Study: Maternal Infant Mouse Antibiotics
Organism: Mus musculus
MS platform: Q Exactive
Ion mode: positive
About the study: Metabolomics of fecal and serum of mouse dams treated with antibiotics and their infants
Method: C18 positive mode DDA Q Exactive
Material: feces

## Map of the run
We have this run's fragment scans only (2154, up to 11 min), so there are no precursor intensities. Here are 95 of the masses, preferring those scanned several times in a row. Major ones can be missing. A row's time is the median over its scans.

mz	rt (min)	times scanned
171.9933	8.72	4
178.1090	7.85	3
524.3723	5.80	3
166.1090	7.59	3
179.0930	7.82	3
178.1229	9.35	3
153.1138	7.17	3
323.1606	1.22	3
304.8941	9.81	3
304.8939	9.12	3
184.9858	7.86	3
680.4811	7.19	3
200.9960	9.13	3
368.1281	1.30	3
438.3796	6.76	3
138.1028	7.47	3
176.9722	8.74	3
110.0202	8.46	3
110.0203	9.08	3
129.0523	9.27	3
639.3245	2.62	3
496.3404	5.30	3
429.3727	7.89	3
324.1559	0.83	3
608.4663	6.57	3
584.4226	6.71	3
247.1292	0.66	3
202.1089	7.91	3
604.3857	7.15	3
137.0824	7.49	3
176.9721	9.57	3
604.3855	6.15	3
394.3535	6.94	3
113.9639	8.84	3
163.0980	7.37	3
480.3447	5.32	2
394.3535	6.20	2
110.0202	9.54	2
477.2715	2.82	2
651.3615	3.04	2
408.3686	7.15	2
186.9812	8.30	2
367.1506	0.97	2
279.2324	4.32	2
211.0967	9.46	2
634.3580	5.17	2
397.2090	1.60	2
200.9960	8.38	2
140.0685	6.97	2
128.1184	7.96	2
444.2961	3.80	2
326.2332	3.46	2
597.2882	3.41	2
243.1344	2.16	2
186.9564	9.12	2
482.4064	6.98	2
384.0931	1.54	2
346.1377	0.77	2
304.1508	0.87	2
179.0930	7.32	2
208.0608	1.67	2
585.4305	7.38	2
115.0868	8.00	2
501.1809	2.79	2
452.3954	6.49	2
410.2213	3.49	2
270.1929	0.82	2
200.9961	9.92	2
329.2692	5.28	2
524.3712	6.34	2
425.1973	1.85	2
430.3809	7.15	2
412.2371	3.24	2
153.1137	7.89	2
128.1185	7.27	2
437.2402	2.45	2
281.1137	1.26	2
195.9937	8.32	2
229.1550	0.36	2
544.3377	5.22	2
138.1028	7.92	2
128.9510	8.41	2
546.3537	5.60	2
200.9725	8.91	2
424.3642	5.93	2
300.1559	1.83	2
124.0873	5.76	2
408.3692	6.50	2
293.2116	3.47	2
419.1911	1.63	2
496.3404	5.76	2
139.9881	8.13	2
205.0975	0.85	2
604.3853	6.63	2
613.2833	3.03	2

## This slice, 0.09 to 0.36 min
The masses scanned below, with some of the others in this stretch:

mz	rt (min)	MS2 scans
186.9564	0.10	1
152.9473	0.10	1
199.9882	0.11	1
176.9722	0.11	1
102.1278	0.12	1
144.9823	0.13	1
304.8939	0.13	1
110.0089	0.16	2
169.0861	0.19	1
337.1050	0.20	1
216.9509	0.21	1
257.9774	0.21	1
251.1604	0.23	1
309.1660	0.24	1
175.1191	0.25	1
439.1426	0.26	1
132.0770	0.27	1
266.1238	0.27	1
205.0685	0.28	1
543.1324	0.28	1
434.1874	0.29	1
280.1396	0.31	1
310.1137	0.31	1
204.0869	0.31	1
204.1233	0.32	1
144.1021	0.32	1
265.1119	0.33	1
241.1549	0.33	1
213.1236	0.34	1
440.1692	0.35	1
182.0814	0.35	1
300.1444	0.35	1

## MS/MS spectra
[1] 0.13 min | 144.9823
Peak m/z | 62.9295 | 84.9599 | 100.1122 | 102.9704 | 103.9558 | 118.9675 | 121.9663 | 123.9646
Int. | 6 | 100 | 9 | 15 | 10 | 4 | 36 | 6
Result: Likely inorganic or metal-containing ion.

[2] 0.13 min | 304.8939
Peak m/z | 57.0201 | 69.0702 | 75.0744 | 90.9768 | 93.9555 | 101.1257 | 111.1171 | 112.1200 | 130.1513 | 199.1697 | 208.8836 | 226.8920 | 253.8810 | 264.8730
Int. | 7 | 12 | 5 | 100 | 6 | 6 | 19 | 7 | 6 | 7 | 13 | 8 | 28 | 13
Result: Likely inorganic or metal-containing ion.

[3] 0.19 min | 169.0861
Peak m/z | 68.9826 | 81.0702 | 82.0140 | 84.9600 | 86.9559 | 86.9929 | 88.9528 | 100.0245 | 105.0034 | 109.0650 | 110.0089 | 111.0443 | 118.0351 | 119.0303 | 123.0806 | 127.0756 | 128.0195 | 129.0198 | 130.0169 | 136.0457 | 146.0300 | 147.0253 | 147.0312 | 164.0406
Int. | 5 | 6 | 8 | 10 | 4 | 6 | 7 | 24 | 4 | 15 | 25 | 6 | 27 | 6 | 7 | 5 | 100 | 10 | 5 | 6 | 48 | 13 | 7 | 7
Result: Ion formula C9H13O3+; adduct and structure open. A better scan would help confirm this. Some main peaks are unassigned, so the spectrum may be mixed.

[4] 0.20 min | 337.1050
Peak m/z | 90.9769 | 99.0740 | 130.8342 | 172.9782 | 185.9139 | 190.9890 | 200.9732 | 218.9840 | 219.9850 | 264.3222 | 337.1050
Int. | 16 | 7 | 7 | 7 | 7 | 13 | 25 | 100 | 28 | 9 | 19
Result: Likely metal adduct ion.

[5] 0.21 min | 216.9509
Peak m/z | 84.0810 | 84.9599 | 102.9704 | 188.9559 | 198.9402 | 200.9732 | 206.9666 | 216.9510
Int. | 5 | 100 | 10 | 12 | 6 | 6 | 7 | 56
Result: Likely inorganic or metal-containing ion.

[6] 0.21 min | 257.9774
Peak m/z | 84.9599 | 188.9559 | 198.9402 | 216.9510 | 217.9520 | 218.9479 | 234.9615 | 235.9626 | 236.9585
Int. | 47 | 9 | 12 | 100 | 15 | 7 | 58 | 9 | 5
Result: Likely inorganic or metal-containing ion.

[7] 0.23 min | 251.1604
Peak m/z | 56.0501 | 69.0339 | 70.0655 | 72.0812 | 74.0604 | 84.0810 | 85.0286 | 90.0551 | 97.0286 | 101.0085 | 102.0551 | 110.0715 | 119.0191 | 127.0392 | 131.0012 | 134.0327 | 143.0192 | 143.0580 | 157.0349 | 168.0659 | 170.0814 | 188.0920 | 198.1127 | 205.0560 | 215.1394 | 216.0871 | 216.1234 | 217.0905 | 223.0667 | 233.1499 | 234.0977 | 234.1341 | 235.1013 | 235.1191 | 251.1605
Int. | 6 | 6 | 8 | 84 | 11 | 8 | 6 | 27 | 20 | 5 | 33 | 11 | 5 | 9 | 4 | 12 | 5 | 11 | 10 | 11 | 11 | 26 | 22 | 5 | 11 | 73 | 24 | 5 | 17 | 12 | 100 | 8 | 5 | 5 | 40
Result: Likely formula C10H22N2O5 ([M+H]+, ion C10H23N2O5+).
Annotated peaks: m/z 251.1605 C10H23N2O5+ (precursor) | m/z 234.1341 C10H20NO5+ loss of NH3 | m/z 233.1499 C10H21N2O4+ loss of H2O | m/z 216.1234 C10H18NO4+ loss of H2O + NH3 | m/z 215.1394 C10H19N2O3+ loss of 2 H2O | m/z 198.1127 C10H16NO3+ loss of 2 H2O + NH3 | m/z 188.0920 C8H14NO4+ | m/z 170.0814 C8H12NO3+ | m/z 127.0392 C6H7O3+ | m/z 102.0551 C4H8NO2+ loss of C6H15NO3 | m/z 97.0286 C5H5O2+ | m/z 90.0551 C3H8NO2+ loss of C7H15NO3 | m/z 85.0286 C4H5O2+ | m/z 84.0810 C5H10N+ loss of C5H13NO5 | m/z 74.0604 C3H8NO+ loss of C7H15NO4 | m/z 72.0812 C4H10N+ loss of C6H13NO5 | m/z 70.0655 C4H8N+ loss of C6H15NO5 | m/z 69.0339 C4H5O+ | m/z 56.0501 C3H6N+ loss of C7H17NO5

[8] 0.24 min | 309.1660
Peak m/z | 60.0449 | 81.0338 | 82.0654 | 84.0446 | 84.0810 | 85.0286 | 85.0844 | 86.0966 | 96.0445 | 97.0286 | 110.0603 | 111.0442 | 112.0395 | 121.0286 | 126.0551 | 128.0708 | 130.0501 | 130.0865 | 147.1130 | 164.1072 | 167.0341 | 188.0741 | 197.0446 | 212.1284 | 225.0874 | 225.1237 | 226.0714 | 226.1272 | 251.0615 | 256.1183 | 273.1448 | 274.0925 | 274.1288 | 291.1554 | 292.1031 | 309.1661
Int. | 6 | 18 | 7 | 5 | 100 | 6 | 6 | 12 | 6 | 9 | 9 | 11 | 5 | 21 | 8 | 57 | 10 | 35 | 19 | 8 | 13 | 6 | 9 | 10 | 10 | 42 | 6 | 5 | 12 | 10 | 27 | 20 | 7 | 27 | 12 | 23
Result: C12H24N2O7, [M+H]+: fructosyl-lysine or an isomer (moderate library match). NC(CCCCNCC(=O)C(O)C(O)C(O)CO)C(=O)O. Class: Organic acids and derivatives > Carboxylic acids and derivatives.
Annotated peaks: m/z 309.1661 C12H25N2O7+ (precursor) | m/z 291.1554 C12H23N2O6+ loss of H2O | m/z 273.1448 C12H21N2O5+ loss of 2 H2O | m/z 256.1183 C12H18NO5+ loss of 2 H2O + NH3 | m/z 225.1237 C11H17N2O3+ | m/z 212.1284 C11H18NO3+ | m/z 164.1072 C10H14NO+ | m/z 147.1130 C6H15N2O2+ loss of C6H10O5 | m/z 130.0865 C6H12NO2+ loss of C6H13NO5 | m/z 128.0708 C6H10NO2+ loss of C6H15NO5 | m/z 126.0551 C6H8NO2+ | m/z 111.0442 C6H7O2+ | m/z 110.0603 C6H8NO+ | m/z 96.0445 C5H6NO+ | m/z 86.0966 C5H12N+ | m/z 85.0286 C4H5O2+ | m/z 84.0810 C5H10N+ | m/z 82.0654 C5H8N+ | m/z 81.0338 C5H5O+

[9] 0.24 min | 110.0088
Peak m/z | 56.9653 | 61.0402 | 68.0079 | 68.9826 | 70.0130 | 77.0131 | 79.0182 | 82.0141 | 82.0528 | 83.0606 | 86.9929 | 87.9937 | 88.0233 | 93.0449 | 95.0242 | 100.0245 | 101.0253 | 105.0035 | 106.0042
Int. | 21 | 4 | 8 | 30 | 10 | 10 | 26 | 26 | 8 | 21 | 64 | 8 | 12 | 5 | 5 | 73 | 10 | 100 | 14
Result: Likely magnesium adduct ion: MgC3H4NO2+.

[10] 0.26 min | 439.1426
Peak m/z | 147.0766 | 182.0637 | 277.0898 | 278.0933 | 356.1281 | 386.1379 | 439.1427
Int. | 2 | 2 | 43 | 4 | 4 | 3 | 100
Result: Ion formula probably C15H28NaO13+.
Annotated peaks: m/z 439.1427 C15H28NaO13+ (precursor) | m/z 277.0898 C9H18NaO8+ loss of C6H10O5

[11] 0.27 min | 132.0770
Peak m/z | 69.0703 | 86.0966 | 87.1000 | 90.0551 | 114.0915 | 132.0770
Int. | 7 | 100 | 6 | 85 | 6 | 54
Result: Ion formula C4H10N3O2+; adduct and structure open.

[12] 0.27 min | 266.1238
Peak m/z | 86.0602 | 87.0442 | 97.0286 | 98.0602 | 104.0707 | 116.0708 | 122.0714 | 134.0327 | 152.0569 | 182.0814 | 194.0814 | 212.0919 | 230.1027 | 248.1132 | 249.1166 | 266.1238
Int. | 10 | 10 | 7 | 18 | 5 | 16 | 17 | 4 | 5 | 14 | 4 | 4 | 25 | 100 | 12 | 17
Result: Tentatively 1-[(3-carboxypropyl)amino]-1-deoxy-fructofuranose, O=C(O)CCCNCC1(O)OC(CO)C(O)C1O or a related isomer (C10H19NO7, [M+H]+). Class: Carboxylic acids and derivatives.
Ranked candidates for C10H19NO7 [M+H]+: 1-[(3-carboxypropyl)amino]-1-deoxy-fructofuranose, O=C(O)CCCNCC1(O)OC(CO)C(O)C1O: 37% | O=C(O)CCCNCC1(O)OCC(O)C(O)C1O: 3% | something else: 60%
Annotated peaks: m/z 266.1238 C10H20NO7+ (precursor) | m/z 248.1132 C10H18NO6+ loss of H2O | m/z 230.1027 C10H16NO5+ loss of 2 H2O | m/z 212.0919 C10H14NO4+ loss of 3 H2O | m/z 194.0814 C10H12NO3+ | m/z 182.0814 C9H12NO3+ | m/z 116.0708 C5H10NO2+ loss of C5H10O5 | m/z 104.0707 C4H10NO2+ loss of C6H10O5 | m/z 98.0602 C5H8NO+ loss of C5H12O6 | m/z 97.0286 C5H5O2+ | m/z 87.0442 C4H7O2+ loss of C6H13NO5 | m/z 86.0602 C4H8NO+ loss of C6H12O6

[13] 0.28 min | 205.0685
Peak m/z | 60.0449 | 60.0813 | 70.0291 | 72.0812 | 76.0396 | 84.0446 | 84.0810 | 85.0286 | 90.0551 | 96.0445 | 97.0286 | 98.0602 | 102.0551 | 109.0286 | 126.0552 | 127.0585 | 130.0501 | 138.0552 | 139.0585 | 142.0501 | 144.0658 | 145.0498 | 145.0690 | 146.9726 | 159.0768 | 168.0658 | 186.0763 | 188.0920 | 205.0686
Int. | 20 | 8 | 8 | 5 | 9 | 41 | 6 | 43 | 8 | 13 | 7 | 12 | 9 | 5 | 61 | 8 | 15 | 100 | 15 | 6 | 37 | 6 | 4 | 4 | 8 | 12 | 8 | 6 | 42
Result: Ion formula probably C6H14NaO6+. A better scan would help confirm this. Some main peaks are unassigned, so the spectrum may be mixed.

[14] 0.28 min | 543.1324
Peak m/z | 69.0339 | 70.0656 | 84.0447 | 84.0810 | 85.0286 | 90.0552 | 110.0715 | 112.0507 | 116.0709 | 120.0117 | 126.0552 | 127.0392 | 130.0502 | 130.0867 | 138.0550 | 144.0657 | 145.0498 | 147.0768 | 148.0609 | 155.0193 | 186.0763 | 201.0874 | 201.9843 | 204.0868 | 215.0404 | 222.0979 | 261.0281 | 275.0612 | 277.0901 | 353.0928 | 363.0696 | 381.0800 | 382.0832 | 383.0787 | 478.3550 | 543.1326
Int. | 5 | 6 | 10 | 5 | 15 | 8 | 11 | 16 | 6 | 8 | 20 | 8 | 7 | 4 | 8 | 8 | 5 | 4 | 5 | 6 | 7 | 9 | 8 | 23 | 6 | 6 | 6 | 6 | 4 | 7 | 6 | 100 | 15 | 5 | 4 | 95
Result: Likely formula C21H28O15 ([M+Na]+, ion C21H28NaO15+). A better scan would help confirm this.
Annotated peaks: m/z 543.1326 C21H28NaO15+ (precursor) | m/z 381.0800 C15H18NaO10+ loss of C6H10O5 | m/z 363.0696 C15H16NaO9+ loss of C6H12O6 | m/z 353.0928 C9H21O14+ loss of C12H7NaO | m/z 277.0901 C9H18NaO8+ | m/z 275.0612 C7H15O11+ | m/z 215.0404 C5H11O9+ | m/z 145.0498 C6H9O4+ | m/z 127.0392 C6H7O3+ | m/z 85.0286 C4H5O2+ | m/z 69.0339 C4H5O+

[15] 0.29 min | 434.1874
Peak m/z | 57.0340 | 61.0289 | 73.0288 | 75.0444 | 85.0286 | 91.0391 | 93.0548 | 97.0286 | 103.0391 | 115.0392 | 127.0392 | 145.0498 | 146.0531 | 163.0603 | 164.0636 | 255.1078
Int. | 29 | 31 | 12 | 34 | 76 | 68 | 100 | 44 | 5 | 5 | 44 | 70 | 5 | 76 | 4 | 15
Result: Likely formula C15H28O13 ([M+NH4]+, ion C15H32NO13+). Class: Glycerolipids.
Ranked candidates for C15H28O13 [M+NH4]+: OCC(O)COC1OC(COC2OC(CO)C(O)C(O)C2O)C(O)C(O)C1O: 9% | OCC1OC(OCC(O)COC2OC(CO)C(O)C(O)C2O)C(O)C(O)C1O: 5% | 2-(D-glucopyranosyloxy)-3-hydroxypropyl D-galactopyranoside, OCC(COC1OC(CO)C(O)C(O)C1O)OC1OC(CO)C(O)C(O)C1O: 4% | something else: 82%
Annotated peaks: m/z 255.1078 C9H19O8+ loss of C6H13NO5 | m/z 163.0603 C6H11O5+ | m/z 145.0498 C6H9O4+ | m/z 127.0392 C6H7O3+ | m/z 115.0392 C5H7O3+ | m/z 103.0391 C4H7O3+ | m/z 97.0286 C5H5O2+ | m/z 93.0548 C3H9O3+ | m/z 91.0391 C3H7O3+ | m/z 85.0286 C4H5O2+ | m/z 75.0444 C3H7O2+ | m/z 73.0288 C3H5O2+ | m/z 61.0289 C2H5O2+ | m/z 57.0340 C3H5O+

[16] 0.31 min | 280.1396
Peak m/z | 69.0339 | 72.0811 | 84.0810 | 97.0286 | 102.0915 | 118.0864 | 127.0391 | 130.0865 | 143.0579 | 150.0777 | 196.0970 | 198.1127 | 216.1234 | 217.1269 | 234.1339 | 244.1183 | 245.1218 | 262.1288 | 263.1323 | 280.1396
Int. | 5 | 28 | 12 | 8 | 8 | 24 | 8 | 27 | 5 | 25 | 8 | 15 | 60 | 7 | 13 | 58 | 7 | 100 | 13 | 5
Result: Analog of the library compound (CC(C)(C)C(N)C(=O)OCC(=O)C(O)C(O)C(O)CO); mass difference -14.0157, -CH2. That gives C11H21NO7 ([M+H]+). The link is tentative.
Annotated peaks: m/z 280.1396 C11H22NO7+ (precursor) | m/z 262.1288 C11H20NO6+ loss of H2O | m/z 244.1183 C11H18NO5+ loss of 2 H2O | m/z 234.1339 C10H20NO5+ loss of CH2O2 | m/z 216.1234 C10H18NO4+ loss of CH2O2 + H2O | m/z 198.1127 C10H16NO3+ | m/z 196.0970 C10H14NO3+ | m/z 130.0865 C6H12NO2+ loss of C5H10O5 | m/z 118.0864 C5H12NO2+ loss of C6H10O5 | m/z 102.0915 C5H12NO+ loss of C6H10O6 | m/z 97.0286 C5H5O2+ | m/z 84.0810 C5H10N+ loss of C6H12O7 | m/z 72.0811 C4H10N+

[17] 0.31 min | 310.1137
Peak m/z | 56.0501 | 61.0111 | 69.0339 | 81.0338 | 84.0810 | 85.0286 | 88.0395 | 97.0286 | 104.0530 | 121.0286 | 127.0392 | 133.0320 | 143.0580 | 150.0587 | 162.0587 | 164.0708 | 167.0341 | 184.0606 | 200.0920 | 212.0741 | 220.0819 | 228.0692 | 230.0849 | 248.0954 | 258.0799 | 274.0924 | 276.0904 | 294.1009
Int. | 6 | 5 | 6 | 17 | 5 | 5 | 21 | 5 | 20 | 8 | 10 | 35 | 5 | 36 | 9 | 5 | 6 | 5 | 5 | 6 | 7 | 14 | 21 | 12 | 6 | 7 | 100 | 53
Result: Ion formula C11H20NO9+; adduct and structure open. A better scan would help confirm this. Some main peaks are unassigned, so the spectrum may be mixed.

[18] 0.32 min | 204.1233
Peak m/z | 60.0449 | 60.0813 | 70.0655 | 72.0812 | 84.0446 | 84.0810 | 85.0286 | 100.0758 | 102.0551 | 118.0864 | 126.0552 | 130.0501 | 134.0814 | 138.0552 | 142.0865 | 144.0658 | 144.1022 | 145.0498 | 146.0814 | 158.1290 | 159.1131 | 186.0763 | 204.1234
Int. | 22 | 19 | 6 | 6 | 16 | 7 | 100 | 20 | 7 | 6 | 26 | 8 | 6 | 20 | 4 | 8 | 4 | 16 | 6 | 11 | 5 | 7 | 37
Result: Tentatively Acetylcarnitine, CC(=O)OC(CC(=O)O)C[N+](C)(C)C or a related isomer (C9H18NO4, [M]+).
Annotated peaks: m/z 204.1234 C9H18NO4+ (precursor) | m/z 146.0814 C6H12NO3+ loss of C3H6O | m/z 145.0498 C6H9O4+ loss of C3H9N | m/z 144.1022 C7H14NO2+ loss of C2H4O2 | m/z 144.0658 C6H10NO3+ loss of C3H8O | m/z 142.0865 C7H12NO2+ loss of C2H6O2 | m/z 138.0552 C7H8NO2+ | m/z 134.0814 C5H12NO3+ loss of C4H6O | m/z 130.0501 C5H8NO3+ loss of C4H10O | m/z 126.0552 C6H8NO2+ | m/z 118.0864 C5H12NO2+ loss of C4H6O2 | m/z 102.0551 C4H8NO2+ loss of C5H10O2 | m/z 100.0758 C5H10NO+ loss of C4H8O3 | m/z 85.0286 C4H5O2+ loss of C5H13NO2 | m/z 84.0810 C5H10N+ loss of C4H8O4 | m/z 84.0446 C4H6NO+ loss of C5H12O3 | m/z 72.0812 C4H10N+ loss of C5H8O4 | m/z 70.0655 C4H8N+ loss of C5H10O4 | m/z 60.0813 C3H10N+ loss of C6H8O4 | m/z 60.0449 C2H6NO+ loss of C7H12O3

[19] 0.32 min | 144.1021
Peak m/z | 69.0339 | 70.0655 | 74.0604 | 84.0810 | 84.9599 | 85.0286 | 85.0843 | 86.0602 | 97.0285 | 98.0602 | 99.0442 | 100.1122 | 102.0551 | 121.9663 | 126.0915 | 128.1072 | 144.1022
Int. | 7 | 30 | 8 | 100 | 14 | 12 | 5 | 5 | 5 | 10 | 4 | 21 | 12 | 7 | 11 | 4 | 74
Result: Ion formula C7H14NO2+; adduct and structure open.
Annotated peaks: m/z 144.1022 C7H14NO2+ (precursor) | m/z 126.0915 C7H12NO+ loss of H2O | m/z 102.0551 C4H8NO2+ loss of C3H6 | m/z 100.1122 C6H14N+ loss of CO2 | m/z 99.0442 C5H7O2+ loss of C2H7N | m/z 98.0602 C5H8NO+ loss of C2H6O | m/z 86.0602 C4H8NO+ loss of C3H6O | m/z 85.0286 C4H5O2+ loss of C3H9N | m/z 84.0810 C5H10N+ loss of C2H4O2 | m/z 74.0604 C3H8NO+ loss of C4H6O | m/z 70.0655 C4H8N+ loss of C3H6O2 | m/z 69.0339 C4H5O+ loss of C3H9NO

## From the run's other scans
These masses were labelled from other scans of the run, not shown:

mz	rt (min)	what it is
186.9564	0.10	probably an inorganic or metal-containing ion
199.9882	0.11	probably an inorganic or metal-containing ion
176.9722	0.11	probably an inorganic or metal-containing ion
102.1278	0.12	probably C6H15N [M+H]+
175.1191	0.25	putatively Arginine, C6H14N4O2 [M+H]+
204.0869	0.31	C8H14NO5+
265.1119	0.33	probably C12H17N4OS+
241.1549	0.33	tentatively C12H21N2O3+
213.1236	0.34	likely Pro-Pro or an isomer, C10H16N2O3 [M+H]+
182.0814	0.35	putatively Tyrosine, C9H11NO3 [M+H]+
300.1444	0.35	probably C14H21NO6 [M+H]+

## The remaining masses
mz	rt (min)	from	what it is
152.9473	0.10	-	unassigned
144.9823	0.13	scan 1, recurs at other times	probably an inorganic or metal-containing ion (perhaps background, or a peak's tail)
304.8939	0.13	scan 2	probably an inorganic or metal-containing ion
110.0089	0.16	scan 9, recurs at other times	probably a magnesium adduct ion (perhaps background, or a peak's tail)
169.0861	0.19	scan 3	probably C9H13O3+ (the spectrum may be mixed)
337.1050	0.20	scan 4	probably a metal adduct ion
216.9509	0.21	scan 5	probably an inorganic or metal-containing ion
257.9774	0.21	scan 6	probably an inorganic or metal-containing ion
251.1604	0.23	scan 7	probably C10H22N2O5 [M+H]+
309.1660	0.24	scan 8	tentatively fructosyl-lysine or an isomer, C12H24N2O7 [M+H]+
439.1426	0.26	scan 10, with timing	probably [M+Na]+ of the molecule that gives 434.1874 (C15H28O13)
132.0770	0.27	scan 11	probably C4H10N3O2+
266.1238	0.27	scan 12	tentatively 1-[(3-carboxypropyl)amino]-1-deoxy-fructofuranose or an isomer, C10H19NO7 [M+H]+
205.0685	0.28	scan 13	tentatively C6H14NaO6+ (the spectrum may be mixed)
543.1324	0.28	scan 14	probably C21H28O15 [M+Na]+
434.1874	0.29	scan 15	probably C15H28O13 [M+NH4]+
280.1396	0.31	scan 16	probably C11H21NO7 [M+H]+
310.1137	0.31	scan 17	probably C11H20NO9+ (the spectrum may be mixed)
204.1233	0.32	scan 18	tentatively Acetylcarnitine or an isomer, C9H18NO4 [M]+
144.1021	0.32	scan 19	C7H14NO2+
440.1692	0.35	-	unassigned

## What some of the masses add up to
- At 0.29 min, 2 masses probably come from one molecule, C15H28O13: 434.1874 [M+NH4]+ and 439.1426 [M+Na]+.